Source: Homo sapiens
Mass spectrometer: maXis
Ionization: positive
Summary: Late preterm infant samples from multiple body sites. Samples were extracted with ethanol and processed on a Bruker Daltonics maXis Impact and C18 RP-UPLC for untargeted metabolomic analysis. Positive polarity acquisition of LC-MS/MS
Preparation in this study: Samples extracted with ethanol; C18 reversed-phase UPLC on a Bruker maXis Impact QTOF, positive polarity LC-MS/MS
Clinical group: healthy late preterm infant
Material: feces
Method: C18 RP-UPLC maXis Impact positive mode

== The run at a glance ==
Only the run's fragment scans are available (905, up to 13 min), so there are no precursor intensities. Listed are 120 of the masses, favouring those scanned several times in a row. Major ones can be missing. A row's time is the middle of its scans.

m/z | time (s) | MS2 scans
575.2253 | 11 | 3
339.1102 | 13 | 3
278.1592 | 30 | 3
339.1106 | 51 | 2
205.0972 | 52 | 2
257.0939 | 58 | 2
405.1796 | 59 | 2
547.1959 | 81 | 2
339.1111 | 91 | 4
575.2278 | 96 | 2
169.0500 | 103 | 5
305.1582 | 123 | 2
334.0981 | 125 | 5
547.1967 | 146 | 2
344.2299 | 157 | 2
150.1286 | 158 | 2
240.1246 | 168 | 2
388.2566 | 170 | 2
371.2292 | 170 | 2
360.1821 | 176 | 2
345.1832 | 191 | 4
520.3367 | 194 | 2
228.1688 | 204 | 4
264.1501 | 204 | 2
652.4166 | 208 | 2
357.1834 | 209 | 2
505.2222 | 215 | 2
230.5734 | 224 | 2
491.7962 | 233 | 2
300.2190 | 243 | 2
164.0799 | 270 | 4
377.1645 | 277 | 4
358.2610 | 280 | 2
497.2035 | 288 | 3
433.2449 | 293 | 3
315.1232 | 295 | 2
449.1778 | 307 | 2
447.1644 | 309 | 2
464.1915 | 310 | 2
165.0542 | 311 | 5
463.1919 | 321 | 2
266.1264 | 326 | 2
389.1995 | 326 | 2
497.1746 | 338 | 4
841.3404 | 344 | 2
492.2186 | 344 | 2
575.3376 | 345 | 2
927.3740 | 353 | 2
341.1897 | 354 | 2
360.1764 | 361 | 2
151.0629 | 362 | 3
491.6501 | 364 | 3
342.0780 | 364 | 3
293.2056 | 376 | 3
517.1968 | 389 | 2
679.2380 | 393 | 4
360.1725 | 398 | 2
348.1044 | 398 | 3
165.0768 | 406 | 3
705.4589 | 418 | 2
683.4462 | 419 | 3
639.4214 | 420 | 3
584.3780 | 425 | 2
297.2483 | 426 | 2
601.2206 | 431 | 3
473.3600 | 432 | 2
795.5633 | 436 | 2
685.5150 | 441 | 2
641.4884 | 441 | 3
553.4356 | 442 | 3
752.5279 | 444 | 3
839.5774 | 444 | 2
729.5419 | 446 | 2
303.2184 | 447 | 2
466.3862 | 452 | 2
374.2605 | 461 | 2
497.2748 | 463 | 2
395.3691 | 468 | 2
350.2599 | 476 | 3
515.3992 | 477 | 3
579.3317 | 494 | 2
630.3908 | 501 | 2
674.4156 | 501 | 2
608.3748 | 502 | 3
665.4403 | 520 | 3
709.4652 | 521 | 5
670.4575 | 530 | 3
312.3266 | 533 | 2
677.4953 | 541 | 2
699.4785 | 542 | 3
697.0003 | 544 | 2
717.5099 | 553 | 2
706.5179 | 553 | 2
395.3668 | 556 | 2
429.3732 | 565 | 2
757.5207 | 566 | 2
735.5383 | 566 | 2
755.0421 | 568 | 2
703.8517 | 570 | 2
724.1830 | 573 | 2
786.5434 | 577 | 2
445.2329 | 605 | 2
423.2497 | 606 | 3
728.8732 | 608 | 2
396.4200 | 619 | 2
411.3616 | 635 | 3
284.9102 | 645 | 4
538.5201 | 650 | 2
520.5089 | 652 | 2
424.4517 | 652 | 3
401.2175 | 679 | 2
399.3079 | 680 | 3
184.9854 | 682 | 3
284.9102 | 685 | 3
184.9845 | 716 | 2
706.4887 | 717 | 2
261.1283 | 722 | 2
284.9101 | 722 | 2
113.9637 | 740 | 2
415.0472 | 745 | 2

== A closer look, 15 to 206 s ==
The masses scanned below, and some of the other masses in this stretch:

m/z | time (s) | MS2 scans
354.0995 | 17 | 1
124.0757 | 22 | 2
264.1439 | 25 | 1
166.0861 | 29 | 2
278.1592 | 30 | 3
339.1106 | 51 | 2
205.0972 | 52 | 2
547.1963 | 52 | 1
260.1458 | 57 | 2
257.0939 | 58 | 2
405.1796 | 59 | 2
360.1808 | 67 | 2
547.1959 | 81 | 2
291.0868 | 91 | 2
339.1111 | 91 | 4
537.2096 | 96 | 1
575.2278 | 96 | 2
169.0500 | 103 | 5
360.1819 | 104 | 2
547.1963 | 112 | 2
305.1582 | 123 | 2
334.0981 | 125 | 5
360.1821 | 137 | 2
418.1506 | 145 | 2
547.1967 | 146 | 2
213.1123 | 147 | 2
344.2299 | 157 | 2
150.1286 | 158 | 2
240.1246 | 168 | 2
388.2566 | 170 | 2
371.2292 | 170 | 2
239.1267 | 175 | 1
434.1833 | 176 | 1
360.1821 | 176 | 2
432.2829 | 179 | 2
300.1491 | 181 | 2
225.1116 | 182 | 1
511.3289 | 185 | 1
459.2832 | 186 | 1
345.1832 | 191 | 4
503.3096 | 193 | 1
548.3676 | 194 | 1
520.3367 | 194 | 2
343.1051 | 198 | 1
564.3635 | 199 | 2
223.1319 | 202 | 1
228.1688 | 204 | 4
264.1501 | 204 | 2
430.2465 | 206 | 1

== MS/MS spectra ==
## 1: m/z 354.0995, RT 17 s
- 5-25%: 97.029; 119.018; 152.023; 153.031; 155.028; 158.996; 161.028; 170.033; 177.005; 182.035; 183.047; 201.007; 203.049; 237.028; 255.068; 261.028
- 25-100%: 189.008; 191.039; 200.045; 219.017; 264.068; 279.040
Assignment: Unknown.

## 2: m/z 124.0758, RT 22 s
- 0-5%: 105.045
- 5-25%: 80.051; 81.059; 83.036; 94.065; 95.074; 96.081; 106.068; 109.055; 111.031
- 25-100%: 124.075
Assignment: Ion C7H10NO+, likely [M+H]+ of C7H9NO; structure open. Estimated probability 0.97. Class: Pyridines and derivatives.
Assigned peaks:
- 80.051 C5H6N+ (loss of C2H4O)
- 94.065 C6H8N+ (loss of CH2O)
- 96.081 C6H10N+ (loss of CO)
- 124.075 C7H10NO+ (precursor)

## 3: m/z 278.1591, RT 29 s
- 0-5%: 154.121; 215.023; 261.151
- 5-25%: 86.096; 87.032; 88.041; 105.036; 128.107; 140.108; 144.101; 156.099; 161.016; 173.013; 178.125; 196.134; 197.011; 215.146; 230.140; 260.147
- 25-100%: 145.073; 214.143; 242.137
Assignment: Ion C12H24NO6+, likely [M+H]+ of C12H23NO6; structure open. Estimated probability 0.97.
Assigned peaks:
- 86.096 C5H12N+ (loss of C7H12O6)
- 88.041 C3H6NO2+ (loss of C9H18O4)
- 128.107 C7H14NO+ (loss of C5H10O5)
- 140.108 C8H14NO+ (loss of C4H10O5)
- 144.101 C7H14NO2+ (loss of C5H10O4)
- 178.125 C11H16NO+
- 196.134 C11H18NO2+
- 214.143 C11H20NO3+ (loss of CH2O2 + H2O)
- 230.140 C11H20NO4+ (loss of CH4O2)
- 242.137 C12H20NO4+ (loss of 2 H2O)

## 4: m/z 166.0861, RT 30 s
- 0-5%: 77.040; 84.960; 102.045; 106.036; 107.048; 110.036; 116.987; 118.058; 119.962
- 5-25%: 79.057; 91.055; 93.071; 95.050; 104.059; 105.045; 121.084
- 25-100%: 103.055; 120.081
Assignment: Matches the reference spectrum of Phenylalanine. Formula C9H11NO2, ion [M+H]+, structure NC(Cc1ccccc1)C(=O)O. Belongs to Organic acids and derivatives > Carboxylic acids and derivatives.
Assigned peaks:
- 91.055 C7H7+ benzyl/tropylium
- 93.071 C7H9+ (loss of C2H3NO2)
- 95.050 C6H7O+ (loss of C3H5NO)
- 103.055 C8H7+ (loss of CH5NO2)
- 120.081 C8H10N+ phenylalanine immonium

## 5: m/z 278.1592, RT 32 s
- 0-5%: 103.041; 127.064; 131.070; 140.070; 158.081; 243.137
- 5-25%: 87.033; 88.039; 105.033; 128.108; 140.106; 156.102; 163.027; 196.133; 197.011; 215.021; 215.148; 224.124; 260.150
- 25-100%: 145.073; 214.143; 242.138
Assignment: Ion C12H24NO6+, likely [M+H]+ of C12H23NO6; structure open. Estimated probability 0.98.
Assigned peaks:
- 88.039 C3H6NO2+ (loss of C9H18O4)
- 103.041 C4H7O3+ (loss of C8H17NO3)
- 105.033 C7H5O+
- 128.108 C7H14NO+ (loss of C5H10O5)
- 131.070 C6H11O3+ (loss of C6H13NO3)
- 140.070 C7H10NO2+
- 140.106 C8H14NO+ (loss of C4H10O5)
- 156.102 C8H14NO2+ (loss of C4H10O4)
- 158.081 C7H12NO3+ (loss of C5H12O3)
- 196.133 C11H18NO2+
- 214.143 C11H20NO3+ (loss of CH2O2 + H2O)
- 242.138 C12H20NO4+ (loss of 2 H2O)
- 260.150 C12H22NO5+ (loss of H2O)

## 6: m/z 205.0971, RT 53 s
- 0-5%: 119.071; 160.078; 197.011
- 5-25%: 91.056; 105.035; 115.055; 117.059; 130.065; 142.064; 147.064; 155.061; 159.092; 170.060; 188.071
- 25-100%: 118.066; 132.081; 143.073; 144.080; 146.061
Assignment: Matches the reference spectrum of Tryptophan. Formula C11H12N2O2, ion [M+H]+, structure NC(Cc1c[nH]c2ccccc12)C(=O)O. Class: Organoheterocyclic compounds > Indoles and derivatives.
Assigned peaks:
- 91.056 C7H7+ (loss of C4H6N2O2)
- 115.055 C9H7+ (loss of C2H6N2O2)
- 118.066 C8H8N+ (loss of C3H5NO2)
- 130.065 C9H8N+ indolylmethyl (quinolinium)
- 132.081 C9H10N+ (loss of C2H3NO2)
- 142.064 C10H8N+ (loss of CH5NO2)
- 144.080 C10H10N+ (loss of CH3NO2)
- 146.061 C9H8NO+ (loss of C2H5NO)
- 159.092 C10H11N2+ tryptophan immonium
- 170.060 C11H8NO+ (loss of H2O + NH3)
- 188.071 C11H10NO2+ (loss of NH3)

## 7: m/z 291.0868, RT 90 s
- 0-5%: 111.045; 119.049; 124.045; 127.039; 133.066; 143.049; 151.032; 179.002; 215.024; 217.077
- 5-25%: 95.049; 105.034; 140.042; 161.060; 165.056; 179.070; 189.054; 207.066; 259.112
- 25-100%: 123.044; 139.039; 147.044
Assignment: C15H14O6, seen as [M+H]+. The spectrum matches epicatechin, c1(O)cc(C2Oc3cc(O)cc(O)c3CC2O)ccc1O (MSI level 2). The spectrum does not separate it from 3`,4,4`,5,7-Pentahydroxyflavan (Oc1cc(O)c2c(c1)OC(c1ccc(O)c(O)c1)CC2O). Class: Phenylpropanoids and polyketides / Flavonoids.
Assigned peaks:
- 111.045 C6H7O2+ (loss of C9H8O4)
- 119.049 C8H7O+ (loss of C7H8O5)
- 123.044 C7H7O2+ (loss of C8H8O4)
- 127.039 C6H7O3+ (loss of C9H8O3)
- 133.066 C9H9O+ (loss of C6H6O5)
- 139.039 C7H7O3+ (loss of C8H8O3)
- 143.049 C10H7O+ (loss of C5H8O5)
- 147.044 C9H7O2+ (loss of C6H8O4)
- 161.060 C10H9O2+ (loss of C5H6O4)
- 165.056 C9H9O3+ (loss of C6H6O3)
- 179.070 C10H11O3+ (loss of C5H4O3)
- 189.054 C11H9O3+ (loss of C4H6O3)
- 207.066 C11H11O4+ (loss of C4H4O2)

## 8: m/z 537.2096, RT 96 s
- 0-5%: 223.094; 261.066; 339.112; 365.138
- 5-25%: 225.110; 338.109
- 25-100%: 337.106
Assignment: Formula candidates: C25H33N2O11+, score 0.08.

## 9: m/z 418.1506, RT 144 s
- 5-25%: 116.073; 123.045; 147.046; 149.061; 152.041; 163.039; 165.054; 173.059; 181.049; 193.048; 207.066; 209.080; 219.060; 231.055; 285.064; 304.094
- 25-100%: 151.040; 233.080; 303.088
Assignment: Ion C21H24NO8+, likely [M+H]+ of C21H23NO8; structure open. Estimated probability 0.95. Class: Flavonoids.
Assigned peaks:
- 116.073 C5H10NO2+
- 123.045 C7H7O2+
- 147.046 C9H7O2+
- 149.061 C9H9O2+
- 151.040 C8H7O3+
- 163.039 C9H7O3+
- 165.054 C9H9O3+
- 173.059 C11H9O2+
- 181.049 C9H9O4+
- 193.048 C10H9O4+
- 207.066 C11H11O4+
- 209.080 C11H13O4+
- 233.080 C13H13O4+ (loss of C8H11NO4)
- 303.088 C16H15O6+ (loss of C5H9NO2)
Ranked candidates for C21H23NO8 [M+H]+:
- O=C(O)C1CCCN1Cc1c(O)cc(O)c2c1OC(c1ccc(O)c(O)c1)C(O)C2 (in silico), p=0.17
- not listed, p=0.83

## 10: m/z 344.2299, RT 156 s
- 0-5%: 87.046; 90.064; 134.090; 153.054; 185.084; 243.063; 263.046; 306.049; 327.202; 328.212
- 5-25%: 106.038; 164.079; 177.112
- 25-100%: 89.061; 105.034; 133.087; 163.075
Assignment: Best structure, with high confidence: heptaethylene glycol, OCCOCCOCCOCCOCCOCCOCCO (C14H30O8, [M+NH4]+). Estimated probability 0.96.
Assigned peaks:
- 89.061 C4H9O2+
- 105.034 C7H5O+
- 133.087 C6H13O3+
- 163.075 C10H11O2+
- 177.112 C8H17O4+
Ranked candidates for C14H30O8 [M+NH4]+:
- heptaethylene glycol, OCCOCCOCCOCCOCCOCCOCCO, p=0.96
- not listed, p=0.04

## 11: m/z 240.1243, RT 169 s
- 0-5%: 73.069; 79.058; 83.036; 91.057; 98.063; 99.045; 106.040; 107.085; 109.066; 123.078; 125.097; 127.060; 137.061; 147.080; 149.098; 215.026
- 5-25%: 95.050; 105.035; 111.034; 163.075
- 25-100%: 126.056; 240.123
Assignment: Ion C12H18NO4+, likely [M+H]+ of C12H17NO4; structure open. Estimated probability 0.73.
Assigned peaks:
- 95.050 C6H7O+ (loss of C6H11NO3)
- 105.035 C7H5O+ (loss of C5H13NO3)
- 126.056 C6H8NO2+ (loss of C6H10O2)
- 149.098 C10H13O+ (loss of C2H5NO3)
- 163.075 C10H11O2+ (loss of C2H7NO2)
- 240.123 C12H18NO4+ (precursor)

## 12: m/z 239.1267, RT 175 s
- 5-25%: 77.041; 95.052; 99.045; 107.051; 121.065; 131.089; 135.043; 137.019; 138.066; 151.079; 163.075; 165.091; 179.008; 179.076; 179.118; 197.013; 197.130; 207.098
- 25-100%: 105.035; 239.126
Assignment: Ion C13H19O4+, likely [M+H]+ of C13H18O4; structure open. Estimated probability 0.91. Class: Benzene and substituted derivatives. A better scan would help confirm this.
Assigned peaks:
- 77.041 C6H5+ (loss of C7H14O4)
- 99.045 C5H7O2+ (loss of C8H12O2)
- 105.035 C7H5O+ (loss of C6H14O3)
- 107.051 C7H7O+ (loss of C6H12O3)
- 121.065 C8H9O+ (loss of C5H10O3)
- 135.043 C8H7O2+ (loss of C5H12O2)
- 163.075 C10H11O2+ (loss of C3H8O2)
- 165.091 C10H13O2+ (loss of C3H6O2)
- 239.126 C13H19O4+ (precursor)
Ranked candidates for C13H18O4 [M+H]+:
- 1-(2-hydroxypropoxy)propan-2-yl benzoate, CC(O)COCC(C)OC(=O)c1ccccc1, p=0.11
- 3-(3-hydroxypropoxy)propyl benzoate, O=C(OCCCOCCCO)c1ccccc1, p=0.08
- 2-(2-hydroxypropoxy)propyl benzoate, CC(O)COC(C)COC(=O)c1ccccc1, p=0.07
- 1-(1-hydroxypropan-2-yloxy)propan-2-yl benzoate, CC(CO)OCC(C)OC(=O)c1ccccc1, p=0.05
- 2-(1-hydroxypropan-2-yloxy)propyl benzoate, CC(CO)OC(C)COC(=O)c1ccccc1, p=0.04
- not listed, p=0.65

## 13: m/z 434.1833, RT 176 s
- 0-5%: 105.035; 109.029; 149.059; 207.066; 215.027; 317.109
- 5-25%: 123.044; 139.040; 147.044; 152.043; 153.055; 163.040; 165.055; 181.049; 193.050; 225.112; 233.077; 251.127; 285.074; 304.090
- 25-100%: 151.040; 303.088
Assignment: Ion formula probably C22H28NO8+. Estimated probability 0.66.
Assigned peaks:
- 109.029 C6H5O2+
- 123.044 C7H7O2+
- 139.040 C7H7O3+
- 147.044 C9H7O2+
- 149.059 C9H9O2+
- 151.040 C8H7O3+
- 153.055 C8H9O3+
- 163.040 C9H7O3+
- 165.055 C9H9O3+
- 181.049 C9H9O4+
- 193.050 C10H9O4+
- 207.066 C11H11O4+
- 225.112 C12H17O4+
- 251.127 C14H19O4+ (loss of C8H9NO4)
- 285.074 C16H13O5+ (loss of C6H15NO3)
- 303.088 C16H15O6+ (loss of C6H13NO2)

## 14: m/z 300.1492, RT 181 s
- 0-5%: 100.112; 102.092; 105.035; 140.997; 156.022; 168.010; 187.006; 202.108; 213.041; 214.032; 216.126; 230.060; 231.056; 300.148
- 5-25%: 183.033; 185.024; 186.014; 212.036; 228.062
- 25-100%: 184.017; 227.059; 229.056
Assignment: Metoclopramide, C14H22ClN3O2, [M+H]+, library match (level 2). SMILES CCN(CC)CCNC(=O)c1cc(Cl)c(N)cc1OC. Compound class: Benzene and substituted derivatives.
Assigned peaks:
- 156.022 C7H7ClNO+ (loss of C7H16N2O)
- 183.033 C8H8ClN2O+ (loss of C6H15NO)
- 184.017 C8H7ClNO2+ (loss of C6H16N2)
- 227.059 C10H12ClN2O2+ (loss of C4H11N)
- 300.148 C14H23ClN3O2+ (precursor)

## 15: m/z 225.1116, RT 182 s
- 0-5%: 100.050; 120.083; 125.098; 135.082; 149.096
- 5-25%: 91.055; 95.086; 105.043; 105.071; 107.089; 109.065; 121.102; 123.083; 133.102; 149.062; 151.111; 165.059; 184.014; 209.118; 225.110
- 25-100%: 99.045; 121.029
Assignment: Formula candidates: C12H17O4+, score 0.58. If right, neutral C12H16O4, [M+H]+. If C12H17O4+: fragment formulas: 151.111 C10H15O+, 149.096 C10H13O+, 149.062 C9H9O2+, 135.082 C9H11O+, 133.102 C10H13+, 125.098 C8H13O+, 123.083 C8H11O+, 121.102 C9H13+, 121.029 C7H5O2+, 109.065 C7H9O+, 105.071 C8H9+, 99.045 C5H7O2+, 95.086 C7H11+, 91.055 C7H7+.

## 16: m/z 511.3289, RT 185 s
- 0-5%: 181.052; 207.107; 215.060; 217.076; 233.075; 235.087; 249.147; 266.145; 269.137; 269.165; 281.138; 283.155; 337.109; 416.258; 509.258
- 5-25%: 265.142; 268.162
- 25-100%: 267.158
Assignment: Ion formula C26H48NaO8+; adduct and structure open. A better scan would help confirm this. Estimated probability 0.94.

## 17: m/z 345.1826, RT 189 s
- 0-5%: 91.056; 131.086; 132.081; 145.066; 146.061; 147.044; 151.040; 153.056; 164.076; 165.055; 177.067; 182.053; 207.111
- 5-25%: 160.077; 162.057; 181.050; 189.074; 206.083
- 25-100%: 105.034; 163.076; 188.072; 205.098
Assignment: Ion formula probably C19H25N2O4+. Estimated probability 0.70.
Assigned peaks:
- 105.034 C7H5O+
- 146.061 C9H8NO+ (loss of C10H17NO3)
- 160.077 C10H10NO+ (loss of C9H15NO3)
- 162.057 C9H8NO2+ (loss of C10H17NO2)
- 163.076 C10H11O2+ (loss of C9H14N2O2)
- 177.067 C9H9N2O2+ (loss of C10H16O2)
- 181.050 C9H9O4+ (loss of C10H16N2)
- 188.072 C11H10NO2+ (loss of C8H15NO2)
- 205.098 C11H13N2O2+ (loss of C8H12O2)
- 206.083 C11H12NO3+ (loss of C8H13NO)
Ranked candidates for C19H24N2O4 [M+H]+:
- CC(CC(O)c1ccccc1)NCC(O)c1ccc(O)c(C(N)=O)c1 (in silico), p=0.14
- not listed, p=0.86

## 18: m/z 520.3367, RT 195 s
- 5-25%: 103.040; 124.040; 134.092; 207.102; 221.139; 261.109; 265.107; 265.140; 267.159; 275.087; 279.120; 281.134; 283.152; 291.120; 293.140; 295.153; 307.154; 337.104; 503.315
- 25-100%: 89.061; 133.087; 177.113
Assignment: Best structure, with high confidence: undecaethylene glycol, OCCOCCOCCOCCOCCOCCOCCOCCOCCOCCOCCO (C22H46O12, [M+NH4]+). Estimated probability 0.91. Class: Organooxygen compounds.
Assigned peaks:
- 89.061 C4H9O2+
- 103.040 C4H7O3+
- 133.087 C6H13O3+
- 177.113 C8H17O4+
- 207.102 C12H15O3+
- 221.139 C10H21O5+
- 265.107 C14H17O5+
- 267.159 C15H23O4+
Ranked candidates for C22H46O12 [M+NH4]+:
- undecaethylene glycol, OCCOCCOCCOCCOCCOCCOCCOCCOCCOCCOCCO, p=0.91
- not listed, p=0.09

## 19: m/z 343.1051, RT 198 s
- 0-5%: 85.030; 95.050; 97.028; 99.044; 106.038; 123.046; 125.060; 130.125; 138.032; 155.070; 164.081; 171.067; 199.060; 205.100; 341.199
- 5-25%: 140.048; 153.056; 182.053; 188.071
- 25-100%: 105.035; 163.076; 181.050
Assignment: [M+H-H2O]+ of C15H20O10; a weak lead is COc1cc(C(=O)OCC2OC(O)C(O)C(O)C2O)cc(OC)c1O or something close to it. Estimated probability 0.51.
Assigned peaks:
- 105.035 C7H5O+
- 153.056 C8H9O3+ (loss of C7H10O6)
- 163.076 C10H11O2+ (loss of C5H8O7)
- 181.050 C9H9O4+ (loss of C6H10O5)
Ranked candidates for C15H20O10 [M+H-H2O]+:
- COc1cc(C(=O)OCC2OC(O)C(O)C(O)C2O)cc(OC)c1O, p=0.30
- Benzoic acid + 1O, 2MeO, O-Hex, COc1cc(C(=O)OC2OC(CO)C(O)C(O)C2O)cc(OC)c1O, p=0.08
- COc1cc(C(=O)OC2C(O)OC(CO)C(O)C2O)cc(OC)c1O, p=0.05
- COc1cc(C(=O)OC2C(O)C(O)OC(CO)C2O)cc(OC)c1O (in silico), p=0.04
- not listed, p=0.53

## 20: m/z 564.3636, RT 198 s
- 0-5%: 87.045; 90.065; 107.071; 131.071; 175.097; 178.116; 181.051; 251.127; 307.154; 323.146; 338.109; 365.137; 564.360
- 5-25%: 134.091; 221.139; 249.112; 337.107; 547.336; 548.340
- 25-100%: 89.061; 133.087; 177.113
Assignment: Formula C24H50O13, ion [M+NH4]+. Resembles dodecaethylene glycol (OCCOCCOCCOCCOCCOCCOCCOCCOCCOCCOCCOCCO) but not peak for peak; possibly an isomer. Belongs to Organic oxygen compounds > Organooxygen compounds.
Assigned peaks:
- 87.045 C4H7O2+
- 89.061 C4H9O2+
- 131.071 C6H11O3+
- 133.087 C6H13O3+
- 175.097 C8H15O4+
- 177.113 C8H17O4+
- 221.139 C10H21O5+
- 547.336 C24H51O13+ (loss of NH3)
- 564.360 C24H54NO13+ (precursor)

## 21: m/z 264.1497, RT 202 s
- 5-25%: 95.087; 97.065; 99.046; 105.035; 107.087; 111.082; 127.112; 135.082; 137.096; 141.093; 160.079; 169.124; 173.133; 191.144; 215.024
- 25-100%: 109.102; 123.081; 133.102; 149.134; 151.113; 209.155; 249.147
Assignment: By mass alone: 141.093 C8H13O2+, 107.087 C8H11+, 95.087 C7H11+.

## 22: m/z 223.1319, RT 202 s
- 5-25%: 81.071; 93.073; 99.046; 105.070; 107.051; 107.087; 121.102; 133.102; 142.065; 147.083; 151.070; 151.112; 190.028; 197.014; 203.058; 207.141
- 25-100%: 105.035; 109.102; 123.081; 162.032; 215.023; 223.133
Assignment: Ion formula probably C13H19O3+. Estimated probability 0.58.
Assigned peaks:
- 81.071 C6H9+ (loss of C7H10O3)
- 105.035 C7H5O+ (loss of C6H14O2)
- 105.070 C8H9+ (loss of C5H10O3)
- 107.051 C7H7O+ (loss of C6H12O2)
- 107.087 C8H11+ (loss of C5H8O3)
- 109.102 C8H13+ (loss of C5H6O3)
- 121.102 C9H13+ (loss of C4H6O3)
- 123.081 C8H11O+ (loss of C5H8O2)
- 133.102 C10H13+ (loss of C3H6O3)
- 151.112 C10H15O+ (loss of C3H4O2)
- 223.133 C13H19O3+ (precursor)

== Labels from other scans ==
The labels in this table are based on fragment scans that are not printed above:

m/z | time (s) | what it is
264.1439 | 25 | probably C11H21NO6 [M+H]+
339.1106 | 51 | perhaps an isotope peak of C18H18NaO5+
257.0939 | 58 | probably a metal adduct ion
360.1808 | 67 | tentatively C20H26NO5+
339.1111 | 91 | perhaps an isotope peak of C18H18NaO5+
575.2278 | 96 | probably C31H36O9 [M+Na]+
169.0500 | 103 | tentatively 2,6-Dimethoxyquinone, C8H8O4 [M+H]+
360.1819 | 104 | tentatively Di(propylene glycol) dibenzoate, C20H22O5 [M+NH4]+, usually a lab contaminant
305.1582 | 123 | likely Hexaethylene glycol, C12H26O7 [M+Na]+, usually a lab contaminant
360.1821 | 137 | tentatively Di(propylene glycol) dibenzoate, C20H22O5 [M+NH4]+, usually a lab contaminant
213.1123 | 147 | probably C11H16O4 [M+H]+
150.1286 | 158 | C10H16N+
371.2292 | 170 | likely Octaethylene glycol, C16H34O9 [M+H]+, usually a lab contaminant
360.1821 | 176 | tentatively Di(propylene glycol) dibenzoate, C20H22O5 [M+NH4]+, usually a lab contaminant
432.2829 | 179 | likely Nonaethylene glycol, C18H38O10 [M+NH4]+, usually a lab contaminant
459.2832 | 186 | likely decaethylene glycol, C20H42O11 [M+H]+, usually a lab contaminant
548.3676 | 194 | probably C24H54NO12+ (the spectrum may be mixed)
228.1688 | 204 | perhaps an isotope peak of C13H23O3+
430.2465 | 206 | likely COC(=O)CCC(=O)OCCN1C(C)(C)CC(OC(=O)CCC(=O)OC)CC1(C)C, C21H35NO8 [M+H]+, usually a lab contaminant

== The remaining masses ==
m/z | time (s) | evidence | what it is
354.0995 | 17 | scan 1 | unassigned
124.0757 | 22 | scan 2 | probably C7H9NO [M+H]+
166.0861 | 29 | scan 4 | putatively Phenylalanine, C9H11NO2 [M+H]+
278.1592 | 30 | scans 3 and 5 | probably C12H23NO6 [M+H]+
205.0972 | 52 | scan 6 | putatively Tryptophan, C11H12N2O2 [M+H]+
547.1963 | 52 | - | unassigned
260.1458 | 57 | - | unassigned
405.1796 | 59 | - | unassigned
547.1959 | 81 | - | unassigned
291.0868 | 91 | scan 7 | putatively epicatechin or an isomer, C15H14O6 [M+H]+
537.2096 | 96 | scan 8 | unassigned
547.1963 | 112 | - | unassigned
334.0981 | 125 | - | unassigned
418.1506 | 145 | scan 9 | probably C21H23NO8 [M+H]+
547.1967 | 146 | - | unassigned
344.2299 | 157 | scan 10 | heptaethylene glycol, C14H30O8 [M+NH4]+, usually a lab contaminant
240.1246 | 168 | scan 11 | probably C12H17NO4 [M+H]+
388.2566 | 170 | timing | probably [M+NH4]+ of the molecule that gives 371.2292 (likely Octaethylene glycol), usually a lab contaminant
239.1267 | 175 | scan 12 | probably C13H18O4 [M+H]+
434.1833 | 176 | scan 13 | tentatively C22H28NO8+
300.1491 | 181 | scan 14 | putatively Metoclopramide, C14H22ClN3O2 [M+H]+
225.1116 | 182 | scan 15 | unassigned
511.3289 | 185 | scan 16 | probably C26H48NaO8+
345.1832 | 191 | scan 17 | tentatively C19H25N2O4+
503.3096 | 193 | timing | probably [M+H]+ of the molecule that gives 520.3367 (undecaethylene glycol), usually a lab contaminant
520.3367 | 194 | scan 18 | undecaethylene glycol, C22H46O12 [M+NH4]+, usually a lab contaminant
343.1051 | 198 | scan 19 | tentatively COc1cc(C(=O)OCC2OC(O)C(O)C(O)C2O)cc(OC)c1O or an isomer, C15H20O10 [M+H-H2O]+
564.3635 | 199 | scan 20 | tentatively dodecaethylene glycol or an isomer, C24H50O13 [M+NH4]+, usually a lab contaminant
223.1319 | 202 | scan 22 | tentatively C13H19O3+
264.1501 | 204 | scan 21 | unassigned

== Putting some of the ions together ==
- At 170 s, 2 masses probably come from one molecule, likely Octaethylene glycol (C16H34O9), usually a lab contaminant: 371.2292 [M+H]+ and 388.2566 [M+NH4]+.
- At 194 s, 2 masses probably come from one molecule, undecaethylene glycol (C22H46O12), usually a lab contaminant: 520.3367 [M+NH4]+ and 503.3096 [M+H]+.